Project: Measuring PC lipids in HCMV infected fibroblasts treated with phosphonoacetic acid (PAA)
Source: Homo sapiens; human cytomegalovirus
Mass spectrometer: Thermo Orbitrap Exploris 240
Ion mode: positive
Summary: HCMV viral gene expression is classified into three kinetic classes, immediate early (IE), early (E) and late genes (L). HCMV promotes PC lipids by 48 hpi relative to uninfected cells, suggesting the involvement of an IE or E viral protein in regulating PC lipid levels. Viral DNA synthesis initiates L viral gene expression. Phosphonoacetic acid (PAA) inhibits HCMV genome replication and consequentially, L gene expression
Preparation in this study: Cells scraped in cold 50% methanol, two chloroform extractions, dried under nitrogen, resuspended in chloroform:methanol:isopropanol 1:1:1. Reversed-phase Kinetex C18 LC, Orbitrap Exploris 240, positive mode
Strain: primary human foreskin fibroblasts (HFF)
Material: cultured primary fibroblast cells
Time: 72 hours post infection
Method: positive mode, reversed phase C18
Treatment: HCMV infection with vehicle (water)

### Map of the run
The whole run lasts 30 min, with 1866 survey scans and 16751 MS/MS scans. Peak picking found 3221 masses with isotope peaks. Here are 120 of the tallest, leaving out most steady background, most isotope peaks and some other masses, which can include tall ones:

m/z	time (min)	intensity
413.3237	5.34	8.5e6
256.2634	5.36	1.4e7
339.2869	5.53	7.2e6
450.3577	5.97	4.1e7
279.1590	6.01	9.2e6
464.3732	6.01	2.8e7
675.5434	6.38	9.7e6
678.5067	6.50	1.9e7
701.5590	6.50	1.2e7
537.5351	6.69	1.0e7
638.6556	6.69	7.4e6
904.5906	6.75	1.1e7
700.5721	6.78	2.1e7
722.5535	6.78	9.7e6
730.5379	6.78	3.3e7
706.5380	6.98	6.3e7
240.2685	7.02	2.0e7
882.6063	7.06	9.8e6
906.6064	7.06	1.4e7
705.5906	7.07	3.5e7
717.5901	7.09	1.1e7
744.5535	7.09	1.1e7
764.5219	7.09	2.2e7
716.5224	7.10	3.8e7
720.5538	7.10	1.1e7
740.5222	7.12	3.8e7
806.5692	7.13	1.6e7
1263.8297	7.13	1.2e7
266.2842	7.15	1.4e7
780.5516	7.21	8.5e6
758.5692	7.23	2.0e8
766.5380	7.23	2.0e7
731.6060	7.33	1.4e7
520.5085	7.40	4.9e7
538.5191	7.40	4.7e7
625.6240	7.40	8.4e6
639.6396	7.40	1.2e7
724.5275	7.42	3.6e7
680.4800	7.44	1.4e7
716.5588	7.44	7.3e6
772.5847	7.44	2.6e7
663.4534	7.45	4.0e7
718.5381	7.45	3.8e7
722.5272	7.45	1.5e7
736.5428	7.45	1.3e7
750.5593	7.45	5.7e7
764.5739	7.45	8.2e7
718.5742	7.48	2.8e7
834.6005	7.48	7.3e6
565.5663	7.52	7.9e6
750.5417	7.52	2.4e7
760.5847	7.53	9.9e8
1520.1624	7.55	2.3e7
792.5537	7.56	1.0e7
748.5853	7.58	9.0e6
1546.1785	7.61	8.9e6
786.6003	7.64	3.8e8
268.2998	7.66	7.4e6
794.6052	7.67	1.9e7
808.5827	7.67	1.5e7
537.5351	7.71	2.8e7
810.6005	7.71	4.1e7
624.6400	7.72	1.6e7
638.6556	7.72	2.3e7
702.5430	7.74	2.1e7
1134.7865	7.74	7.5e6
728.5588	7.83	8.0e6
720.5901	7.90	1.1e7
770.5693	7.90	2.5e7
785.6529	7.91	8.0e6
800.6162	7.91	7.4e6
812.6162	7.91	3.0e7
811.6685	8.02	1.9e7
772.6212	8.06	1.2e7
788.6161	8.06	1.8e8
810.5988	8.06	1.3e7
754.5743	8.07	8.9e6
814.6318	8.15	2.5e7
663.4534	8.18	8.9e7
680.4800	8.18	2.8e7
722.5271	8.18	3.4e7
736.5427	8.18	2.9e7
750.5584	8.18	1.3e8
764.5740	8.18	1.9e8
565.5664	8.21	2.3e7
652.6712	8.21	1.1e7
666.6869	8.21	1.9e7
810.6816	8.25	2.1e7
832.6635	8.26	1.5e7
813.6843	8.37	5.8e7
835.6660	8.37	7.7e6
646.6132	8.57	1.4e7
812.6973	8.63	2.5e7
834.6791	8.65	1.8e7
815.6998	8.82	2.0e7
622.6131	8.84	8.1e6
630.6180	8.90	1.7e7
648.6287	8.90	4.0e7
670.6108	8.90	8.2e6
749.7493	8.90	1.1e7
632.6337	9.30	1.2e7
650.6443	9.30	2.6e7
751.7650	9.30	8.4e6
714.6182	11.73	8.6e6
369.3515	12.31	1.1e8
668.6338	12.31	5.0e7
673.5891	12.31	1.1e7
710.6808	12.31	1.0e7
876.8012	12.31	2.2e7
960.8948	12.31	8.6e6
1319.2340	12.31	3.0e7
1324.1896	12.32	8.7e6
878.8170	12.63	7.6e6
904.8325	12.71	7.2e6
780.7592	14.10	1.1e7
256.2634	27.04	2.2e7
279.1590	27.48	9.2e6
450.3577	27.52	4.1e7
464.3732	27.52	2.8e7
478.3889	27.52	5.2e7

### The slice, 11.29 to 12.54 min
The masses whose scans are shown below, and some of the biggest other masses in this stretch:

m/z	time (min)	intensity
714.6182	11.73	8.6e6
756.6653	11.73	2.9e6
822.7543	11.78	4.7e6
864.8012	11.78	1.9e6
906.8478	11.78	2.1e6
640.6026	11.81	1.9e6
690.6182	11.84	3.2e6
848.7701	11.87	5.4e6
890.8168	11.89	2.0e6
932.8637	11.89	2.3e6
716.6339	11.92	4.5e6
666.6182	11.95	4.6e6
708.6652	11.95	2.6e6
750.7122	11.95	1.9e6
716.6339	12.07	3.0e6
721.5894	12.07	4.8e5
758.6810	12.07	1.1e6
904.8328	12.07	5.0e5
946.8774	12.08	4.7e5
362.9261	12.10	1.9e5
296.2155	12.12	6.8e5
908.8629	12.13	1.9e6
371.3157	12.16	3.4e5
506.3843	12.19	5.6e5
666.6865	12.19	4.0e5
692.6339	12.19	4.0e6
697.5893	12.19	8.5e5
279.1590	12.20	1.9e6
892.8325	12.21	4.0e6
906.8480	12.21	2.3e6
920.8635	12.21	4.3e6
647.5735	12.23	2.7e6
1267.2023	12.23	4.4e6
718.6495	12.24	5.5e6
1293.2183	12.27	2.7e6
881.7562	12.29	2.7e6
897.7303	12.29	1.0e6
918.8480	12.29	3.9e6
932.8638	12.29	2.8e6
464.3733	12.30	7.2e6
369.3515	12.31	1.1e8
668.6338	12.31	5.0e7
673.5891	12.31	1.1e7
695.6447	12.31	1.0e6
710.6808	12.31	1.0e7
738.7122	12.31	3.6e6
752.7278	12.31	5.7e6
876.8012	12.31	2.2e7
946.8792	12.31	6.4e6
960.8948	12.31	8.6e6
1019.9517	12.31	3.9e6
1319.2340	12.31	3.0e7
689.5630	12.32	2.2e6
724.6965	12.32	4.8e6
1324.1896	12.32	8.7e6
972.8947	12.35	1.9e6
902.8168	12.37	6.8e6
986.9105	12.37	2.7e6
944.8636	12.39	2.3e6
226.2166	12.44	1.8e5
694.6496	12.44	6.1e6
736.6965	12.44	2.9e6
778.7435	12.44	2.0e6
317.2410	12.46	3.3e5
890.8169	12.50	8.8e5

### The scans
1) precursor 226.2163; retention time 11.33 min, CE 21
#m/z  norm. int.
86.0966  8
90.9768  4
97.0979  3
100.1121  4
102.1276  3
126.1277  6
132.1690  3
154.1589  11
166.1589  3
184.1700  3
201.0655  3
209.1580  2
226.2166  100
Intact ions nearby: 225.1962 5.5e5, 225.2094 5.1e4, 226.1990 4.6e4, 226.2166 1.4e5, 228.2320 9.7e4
Tentative composition C14H28NO+.
Assigned peaks: 86.0966 C5H12N+ | 100.1121 C6H14N+ | 102.1276 C6H16N+ | 126.1277 C8H16N+ | 154.1589 C10H20N+ (loss of C4H8O) | 166.1589 C11H20N+ (loss of C3H8O) | 184.1700 C11H22NO+ (loss of C3H6) | 226.2166 precursor

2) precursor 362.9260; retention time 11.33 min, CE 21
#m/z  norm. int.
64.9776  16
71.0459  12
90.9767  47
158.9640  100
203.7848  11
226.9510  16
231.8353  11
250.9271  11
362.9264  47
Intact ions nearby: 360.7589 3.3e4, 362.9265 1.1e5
Likely salt cluster ion.

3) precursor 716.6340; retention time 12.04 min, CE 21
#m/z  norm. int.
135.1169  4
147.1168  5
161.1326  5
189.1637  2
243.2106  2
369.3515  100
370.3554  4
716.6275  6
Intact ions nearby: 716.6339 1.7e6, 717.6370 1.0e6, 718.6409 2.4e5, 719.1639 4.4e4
CE 22:5, C49H78O2, [M+NH4]+; cholesteryl ester by its class-specific fragments.
Assigned peaks: 147.1168 C11H15+ | 161.1326 C12H17+ | 369.3515 C27H45+ | 716.6275 precursor

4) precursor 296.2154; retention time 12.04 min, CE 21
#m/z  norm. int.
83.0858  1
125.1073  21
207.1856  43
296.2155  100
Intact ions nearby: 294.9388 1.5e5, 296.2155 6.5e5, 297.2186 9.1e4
Formula candidates: C16H30N3S+, score 0.84. Top candidate: [M+H]+ of C16H29N3S. If C16H30N3S+: assigned ions: 207.1856 C13H23N2+, 125.1073 C7H13N2+.

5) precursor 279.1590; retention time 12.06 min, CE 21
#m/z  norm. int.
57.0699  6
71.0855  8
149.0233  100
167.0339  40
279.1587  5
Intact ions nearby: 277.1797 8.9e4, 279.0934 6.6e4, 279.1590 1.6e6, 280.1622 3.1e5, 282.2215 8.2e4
Tentatively MEHP, CCCCC(CC)COC(=O)c1ccccc1C(=O)O (C16H22O4, [M+H]+). Likely class: Benzene and substituted derivatives.
Assigned peaks: 57.0699 C4H9+ | 71.0855 C5H11+ | 149.0233 C8H5O3+ | 167.0339 C8H7O4+ | 279.1587 precursor
Candidates for C16H22O4 [M+H]+, with the chance of each: MEHP, CCCCC(CC)COC(=O)c1ccccc1C(=O)O: 0.67 | Octyl hydrogen phthalate, CCCCCCCCOC(=O)c1ccccc1C(=O)O: 0.04 | other: 0.29

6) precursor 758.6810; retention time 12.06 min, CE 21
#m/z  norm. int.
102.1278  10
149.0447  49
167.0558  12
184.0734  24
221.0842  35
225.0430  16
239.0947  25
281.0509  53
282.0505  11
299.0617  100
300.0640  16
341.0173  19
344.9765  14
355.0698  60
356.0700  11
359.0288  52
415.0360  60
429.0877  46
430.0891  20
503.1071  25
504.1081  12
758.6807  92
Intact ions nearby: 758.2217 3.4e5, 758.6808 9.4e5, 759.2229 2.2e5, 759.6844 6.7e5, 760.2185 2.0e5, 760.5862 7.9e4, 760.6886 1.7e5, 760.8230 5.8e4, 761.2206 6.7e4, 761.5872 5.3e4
No annotation.

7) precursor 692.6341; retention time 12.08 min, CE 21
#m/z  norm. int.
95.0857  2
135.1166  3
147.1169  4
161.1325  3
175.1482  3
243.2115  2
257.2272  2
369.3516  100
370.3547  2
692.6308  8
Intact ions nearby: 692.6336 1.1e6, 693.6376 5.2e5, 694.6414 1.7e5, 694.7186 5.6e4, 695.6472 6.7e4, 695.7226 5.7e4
[M+NH4]+ of CE 20:3, C47H78O2 (rule-based lipid annotation). The chain is known only by its carbons and double bonds.
Assigned peaks: 147.1169 C11H15+ | 369.3516 C27H45+ | 692.6308 precursor

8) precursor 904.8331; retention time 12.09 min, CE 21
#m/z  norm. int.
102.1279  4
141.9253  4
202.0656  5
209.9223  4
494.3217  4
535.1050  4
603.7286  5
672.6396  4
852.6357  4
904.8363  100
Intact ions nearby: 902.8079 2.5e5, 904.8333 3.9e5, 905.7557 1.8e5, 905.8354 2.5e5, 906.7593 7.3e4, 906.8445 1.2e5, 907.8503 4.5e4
Tentative composition C57H110NO6+.

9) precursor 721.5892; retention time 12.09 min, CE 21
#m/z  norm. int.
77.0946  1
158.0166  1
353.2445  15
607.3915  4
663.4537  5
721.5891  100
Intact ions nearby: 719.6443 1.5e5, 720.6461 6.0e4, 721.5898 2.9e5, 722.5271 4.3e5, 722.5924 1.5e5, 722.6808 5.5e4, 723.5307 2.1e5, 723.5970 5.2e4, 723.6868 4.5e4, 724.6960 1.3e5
Elutes with scan 3, and the two masses fit one molecule, C49H78O2, as [M+NH4]+ there and [M+Na]+ here. Tentatively the lipid CE 22:5 (C49H78O2, [M+Na]+). This ion alone may not settle the call.
Assigned peaks: 353.2445 C22H34NaO2+ | 721.5891 precursor

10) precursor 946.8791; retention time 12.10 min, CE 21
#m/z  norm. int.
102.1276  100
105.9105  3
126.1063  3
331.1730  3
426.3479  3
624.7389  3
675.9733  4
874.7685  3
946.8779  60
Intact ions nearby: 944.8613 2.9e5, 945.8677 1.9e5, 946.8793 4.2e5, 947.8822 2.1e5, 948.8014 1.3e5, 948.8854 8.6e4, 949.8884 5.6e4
Tentative composition C60H116NO6+. This scan alone may not settle the call.

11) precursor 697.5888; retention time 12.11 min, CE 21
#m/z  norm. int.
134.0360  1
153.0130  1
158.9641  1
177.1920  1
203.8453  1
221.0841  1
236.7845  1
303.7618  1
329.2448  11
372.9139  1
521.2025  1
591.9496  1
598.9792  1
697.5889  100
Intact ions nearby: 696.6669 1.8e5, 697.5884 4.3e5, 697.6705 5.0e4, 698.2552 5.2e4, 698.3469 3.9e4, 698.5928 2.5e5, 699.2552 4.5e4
Comes out with scan 7, and the two masses fit one molecule, C47H78O2, as [M+NH4]+ there and [M+Na]+ here. Likely the lipid CE 20:3 (C47H78O2, [M+Na]+). This ion alone may not settle the call.
Assigned peaks: 329.2448 C20H34NaO2+ | 697.5889 precursor

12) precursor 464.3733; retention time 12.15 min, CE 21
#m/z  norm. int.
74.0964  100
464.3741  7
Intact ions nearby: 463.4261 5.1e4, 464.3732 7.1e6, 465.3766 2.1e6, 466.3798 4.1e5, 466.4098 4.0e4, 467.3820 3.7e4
Tentative composition C28H50NO4+.
Assigned peaks: 74.0964 C4H12N+ | 464.3741 precursor

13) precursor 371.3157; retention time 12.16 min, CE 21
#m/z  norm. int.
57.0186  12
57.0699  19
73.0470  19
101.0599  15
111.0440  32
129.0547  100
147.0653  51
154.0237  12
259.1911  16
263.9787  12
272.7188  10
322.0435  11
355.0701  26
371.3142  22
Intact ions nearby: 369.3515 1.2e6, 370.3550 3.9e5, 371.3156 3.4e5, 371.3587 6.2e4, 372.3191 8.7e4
Likely Di(2-ethylhexyl) adipate, CCCCC(CC)COC(=O)CCCCC(=O)OCC(CC)CCCC (C22H42O4, [M+H]+). Likely class: Fatty Acyls.
Assigned peaks: 57.0699 C4H9+ | 101.0599 C5H9O2+ | 111.0440 C6H7O2+ | 129.0547 C6H9O3+ | 147.0653 C6H11O4+ | 259.1911 C14H27O4+ | 371.3142 precursor
Candidates for C22H42O4 [M+H]+, with the chance of each: Di(2-ethylhexyl) adipate, CCCCC(CC)COC(=O)CCCCC(=O)OCC(CC)CCCC: 0.88 | Dioctyl adipate, CCCCCCCCOC(=O)CCCCC(=O)OCCCCCCCC: 0.03 | other: 0.09

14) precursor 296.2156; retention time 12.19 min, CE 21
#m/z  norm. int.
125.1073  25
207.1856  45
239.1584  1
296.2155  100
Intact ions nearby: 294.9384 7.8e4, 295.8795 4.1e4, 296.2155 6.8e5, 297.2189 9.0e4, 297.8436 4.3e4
Formula candidates: C16H30N3S+, score 0.84. Top candidate: [M+H]+ of C16H29N3S. If C16H30N3S+: fragments: 207.1856 C13H23N2+, 125.1073 C7H13N2+.

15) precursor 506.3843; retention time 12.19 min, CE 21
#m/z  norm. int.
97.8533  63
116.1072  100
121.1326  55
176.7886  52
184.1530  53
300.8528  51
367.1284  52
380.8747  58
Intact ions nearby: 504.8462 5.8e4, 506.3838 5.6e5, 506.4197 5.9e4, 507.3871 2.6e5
Tentative composition C30H52NO5+. Some main peaks are unassigned, so the spectrum may be mixed.

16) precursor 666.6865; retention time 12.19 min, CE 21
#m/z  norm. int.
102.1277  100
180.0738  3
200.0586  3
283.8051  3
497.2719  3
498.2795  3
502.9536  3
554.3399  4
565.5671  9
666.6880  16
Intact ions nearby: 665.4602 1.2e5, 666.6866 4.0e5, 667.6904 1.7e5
Formula candidates: C42H88N3O2+, score 0.28.

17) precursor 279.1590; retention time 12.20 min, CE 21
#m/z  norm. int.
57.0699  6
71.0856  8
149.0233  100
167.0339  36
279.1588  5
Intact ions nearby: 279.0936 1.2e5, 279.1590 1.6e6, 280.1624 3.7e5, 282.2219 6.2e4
Tentatively MEHP, CCCCC(CC)COC(=O)c1ccccc1C(=O)O (C16H22O4, [M+H]+). Likely class: Benzene and substituted derivatives.
Assigned peaks: 57.0699 C4H9+ | 71.0856 C5H11+ | 149.0233 C8H5O3+ | 167.0339 C8H7O4+ | 279.1588 precursor
Candidates for C16H22O4 [M+H]+, with the chance of each: MEHP, CCCCC(CC)COC(=O)c1ccccc1C(=O)O: 0.67 | Octyl hydrogen phthalate, CCCCCCCCOC(=O)c1ccccc1C(=O)O: 0.04 | other: 0.29

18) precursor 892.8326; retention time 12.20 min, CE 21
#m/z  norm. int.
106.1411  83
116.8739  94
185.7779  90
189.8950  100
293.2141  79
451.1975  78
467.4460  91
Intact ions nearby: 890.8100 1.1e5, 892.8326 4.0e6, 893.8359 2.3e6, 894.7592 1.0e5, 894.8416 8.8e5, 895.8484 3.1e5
Tentative composition C56H110NO6+. This scan alone may not settle the call. Some main peaks are unassigned, so the spectrum may be mixed.

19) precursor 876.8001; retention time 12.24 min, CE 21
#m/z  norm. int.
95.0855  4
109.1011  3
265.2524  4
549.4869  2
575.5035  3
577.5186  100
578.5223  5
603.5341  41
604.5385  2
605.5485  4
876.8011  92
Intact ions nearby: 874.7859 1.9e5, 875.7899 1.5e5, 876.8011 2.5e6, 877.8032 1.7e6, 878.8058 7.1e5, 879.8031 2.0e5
triacylglycerol; TG 52:2; C55H102O6; [M+NH4]+.
Assigned peaks: 265.2524 C18H33O+ | 577.5186 C37H69O4+ | 603.5341 C39H71O4+ | 876.8011 precursor

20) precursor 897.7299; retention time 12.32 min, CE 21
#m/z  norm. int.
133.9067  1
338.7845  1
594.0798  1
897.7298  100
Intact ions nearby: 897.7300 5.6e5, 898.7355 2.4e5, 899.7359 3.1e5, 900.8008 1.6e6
Elutes with scan 19, and together they fit one molecule, C55H102O6, as [M+NH4]+ there and [M+K]+ here. The ion is then C55H102KO6+.

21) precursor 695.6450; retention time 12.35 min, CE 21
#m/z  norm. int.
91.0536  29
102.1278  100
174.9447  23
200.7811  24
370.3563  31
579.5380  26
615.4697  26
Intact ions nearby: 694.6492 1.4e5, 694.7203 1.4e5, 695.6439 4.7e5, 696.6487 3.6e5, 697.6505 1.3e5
Formula candidates: C46H83N2O2+, score 0.41.

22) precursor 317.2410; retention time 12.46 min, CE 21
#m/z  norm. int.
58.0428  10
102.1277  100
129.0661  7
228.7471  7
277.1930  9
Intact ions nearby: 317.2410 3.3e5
No confident match or formula.

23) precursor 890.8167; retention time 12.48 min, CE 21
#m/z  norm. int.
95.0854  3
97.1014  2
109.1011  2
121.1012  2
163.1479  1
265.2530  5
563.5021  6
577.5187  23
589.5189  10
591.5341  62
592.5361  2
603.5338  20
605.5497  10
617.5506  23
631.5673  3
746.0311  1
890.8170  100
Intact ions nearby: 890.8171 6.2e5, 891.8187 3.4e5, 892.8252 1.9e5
triacylglycerol; TG 53:2; C56H104O6; [M+NH4]+.
Assigned peaks: 95.0854 C7H11+ | 97.1014 C7H13+ | 265.2530 C18H33O+ | 563.5021 C36H67O4+ | 577.5187 C37H69O4+ | 589.5189 C38H69O4+ | 591.5341 C38H71O4+ | 603.5338 C39H71O4+ | 605.5497 C39H73O4+ | 617.5506 C40H73O4+ | 631.5673 C41H75O4+ | 890.8170 precursor

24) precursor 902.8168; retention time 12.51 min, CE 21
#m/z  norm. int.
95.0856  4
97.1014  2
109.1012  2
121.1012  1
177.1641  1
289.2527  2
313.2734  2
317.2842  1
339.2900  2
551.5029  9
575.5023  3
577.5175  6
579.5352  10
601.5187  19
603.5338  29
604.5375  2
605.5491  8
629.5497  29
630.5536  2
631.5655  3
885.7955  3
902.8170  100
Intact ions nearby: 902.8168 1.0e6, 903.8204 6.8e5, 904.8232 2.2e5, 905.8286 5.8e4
Lipid: TG 54:3 (C57H104O6, [M+NH4]+). Only the total of carbons and double bonds is known.
Assigned peaks: 95.0856 C7H11+ | 97.1014 C7H13+ | 109.1012 C8H13+ | 121.1012 C9H13+ | 177.1641 C13H21+ | 289.2527 C20H33O+ | 313.2734 C19H37O3+ | 317.2842 C22H37O+ | 339.2900 C21H39O3+ | 551.5029 C35H67O4+ | 575.5023 C37H67O4+ | 577.5175 C37H69O4+ | 579.5352 C37H71O4+ | 601.5187 C39H69O4+ | 603.5338 C39H71O4+ | 605.5491 C39H73O4+ | 629.5497 C41H73O4+ | 631.5655 C41H75O4+ | 902.8170 precursor

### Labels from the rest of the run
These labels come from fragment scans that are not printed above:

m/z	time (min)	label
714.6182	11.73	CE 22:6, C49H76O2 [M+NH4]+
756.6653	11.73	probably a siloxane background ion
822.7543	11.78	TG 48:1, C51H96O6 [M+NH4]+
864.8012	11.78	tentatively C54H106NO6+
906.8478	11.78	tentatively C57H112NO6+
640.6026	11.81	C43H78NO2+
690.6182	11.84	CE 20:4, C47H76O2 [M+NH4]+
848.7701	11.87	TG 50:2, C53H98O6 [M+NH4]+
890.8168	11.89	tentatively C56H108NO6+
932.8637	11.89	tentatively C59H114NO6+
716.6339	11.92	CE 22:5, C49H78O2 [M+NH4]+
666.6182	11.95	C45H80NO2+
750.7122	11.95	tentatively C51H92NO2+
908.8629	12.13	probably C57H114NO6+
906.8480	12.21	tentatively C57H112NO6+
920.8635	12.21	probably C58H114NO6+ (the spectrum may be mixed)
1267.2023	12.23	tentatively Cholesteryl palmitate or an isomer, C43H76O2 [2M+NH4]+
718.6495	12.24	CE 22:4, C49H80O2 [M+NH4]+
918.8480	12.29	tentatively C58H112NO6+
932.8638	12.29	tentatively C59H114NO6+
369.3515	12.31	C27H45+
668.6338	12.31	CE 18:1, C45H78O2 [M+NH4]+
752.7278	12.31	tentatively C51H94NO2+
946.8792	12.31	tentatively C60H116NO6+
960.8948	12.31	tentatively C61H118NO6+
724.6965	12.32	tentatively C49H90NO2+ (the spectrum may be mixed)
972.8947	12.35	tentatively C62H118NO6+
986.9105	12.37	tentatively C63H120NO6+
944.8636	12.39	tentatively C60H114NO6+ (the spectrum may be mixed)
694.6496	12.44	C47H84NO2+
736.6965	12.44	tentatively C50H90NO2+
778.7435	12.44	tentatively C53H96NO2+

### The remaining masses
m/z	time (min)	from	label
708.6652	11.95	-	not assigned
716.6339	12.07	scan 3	CE 22:5, C49H78O2 [M+NH4]+
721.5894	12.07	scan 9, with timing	probably [M+Na]+ of the molecule that gives 716.6339 (CE 22:5)
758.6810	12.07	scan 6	not assigned
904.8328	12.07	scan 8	tentatively C57H110NO6+
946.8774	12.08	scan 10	tentatively C60H116NO6+
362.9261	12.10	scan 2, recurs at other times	probably a salt cluster ion (perhaps background, or a peak's tail)
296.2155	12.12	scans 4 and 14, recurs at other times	not assigned (perhaps background, or a peak's tail)
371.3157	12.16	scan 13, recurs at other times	likely Di(2-ethylhexyl) adipate, C22H42O4 [M+H]+, usually a lab contaminant (perhaps background, or a peak's tail)
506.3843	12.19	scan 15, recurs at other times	tentatively C30H52NO5+ (the spectrum may be mixed) (perhaps background, or a peak's tail)
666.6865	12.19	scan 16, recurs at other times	not assigned (perhaps background, or a peak's tail)
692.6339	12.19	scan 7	CE 20:3, C47H78O2 [M+NH4]+
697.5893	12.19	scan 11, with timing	probably [M+Na]+ of the molecule that gives 692.6339 (CE 20:3)
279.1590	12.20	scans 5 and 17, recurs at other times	tentatively MEHP, C16H22O4 [M+H]+, usually a lab contaminant (perhaps background, or a peak's tail)
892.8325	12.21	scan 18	tentatively C56H110NO6+ (the spectrum may be mixed)
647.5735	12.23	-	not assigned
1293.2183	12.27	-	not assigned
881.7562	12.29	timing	probably [M+Na]+ of the molecule that gives 876.8012 (TG 52:2)
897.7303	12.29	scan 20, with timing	probably [M+K]+ of the molecule that gives 876.8012 (TG 52:2)
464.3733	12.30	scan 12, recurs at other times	tentatively C28H50NO4+ (perhaps background, or a peak's tail)
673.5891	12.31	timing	probably [M+Na]+ of the molecule that gives 668.6338 (CE 18:1)
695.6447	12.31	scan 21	not assigned
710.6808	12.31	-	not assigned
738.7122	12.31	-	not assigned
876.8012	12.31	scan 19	TG 52:2, C55H102O6 [M+NH4]+
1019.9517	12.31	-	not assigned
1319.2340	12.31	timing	probably [2M+NH4]+ of the molecule that gives 668.6338 (CE 18:1)
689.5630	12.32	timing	probably [M+K]+ of the molecule that gives 668.6338 (CE 18:1)
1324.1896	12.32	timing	probably [2M+Na]+ of the molecule that gives 668.6338 (CE 18:1)
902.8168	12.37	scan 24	TG 54:3, C57H104O6 [M+NH4]+
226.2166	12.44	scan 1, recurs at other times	tentatively C14H28NO+ (perhaps background, or a peak's tail)
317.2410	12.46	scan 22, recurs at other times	not assigned (perhaps background, or a peak's tail)
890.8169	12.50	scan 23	TG 53:2, C56H104O6 [M+NH4]+

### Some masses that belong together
- At 12.07 min, 2 masses probably come from one molecule, CE 22:5 (C49H78O2): 716.6339 [M+NH4]+ and 721.5894 [M+Na]+.
- At 12.19 min, 2 masses probably come from one molecule, CE 20:3 (C47H78O2): 692.6339 [M+NH4]+ and 697.5893 [M+Na]+.
- At 12.31 min, 3 masses probably come from one molecule, TG 52:2 (C55H102O6): 876.8012 [M+NH4]+, 881.7562 [M+Na]+ and 897.7303 [M+K]+.
- At 12.31 min, 5 masses probably come from one molecule, CE 18:1 (C45H78O2): 668.6338 [M+NH4]+, 673.5891 [M+Na]+, 689.5630 [M+K]+, 1324.1896 [2M+Na]+ and 1319.2340 [2M+NH4]+.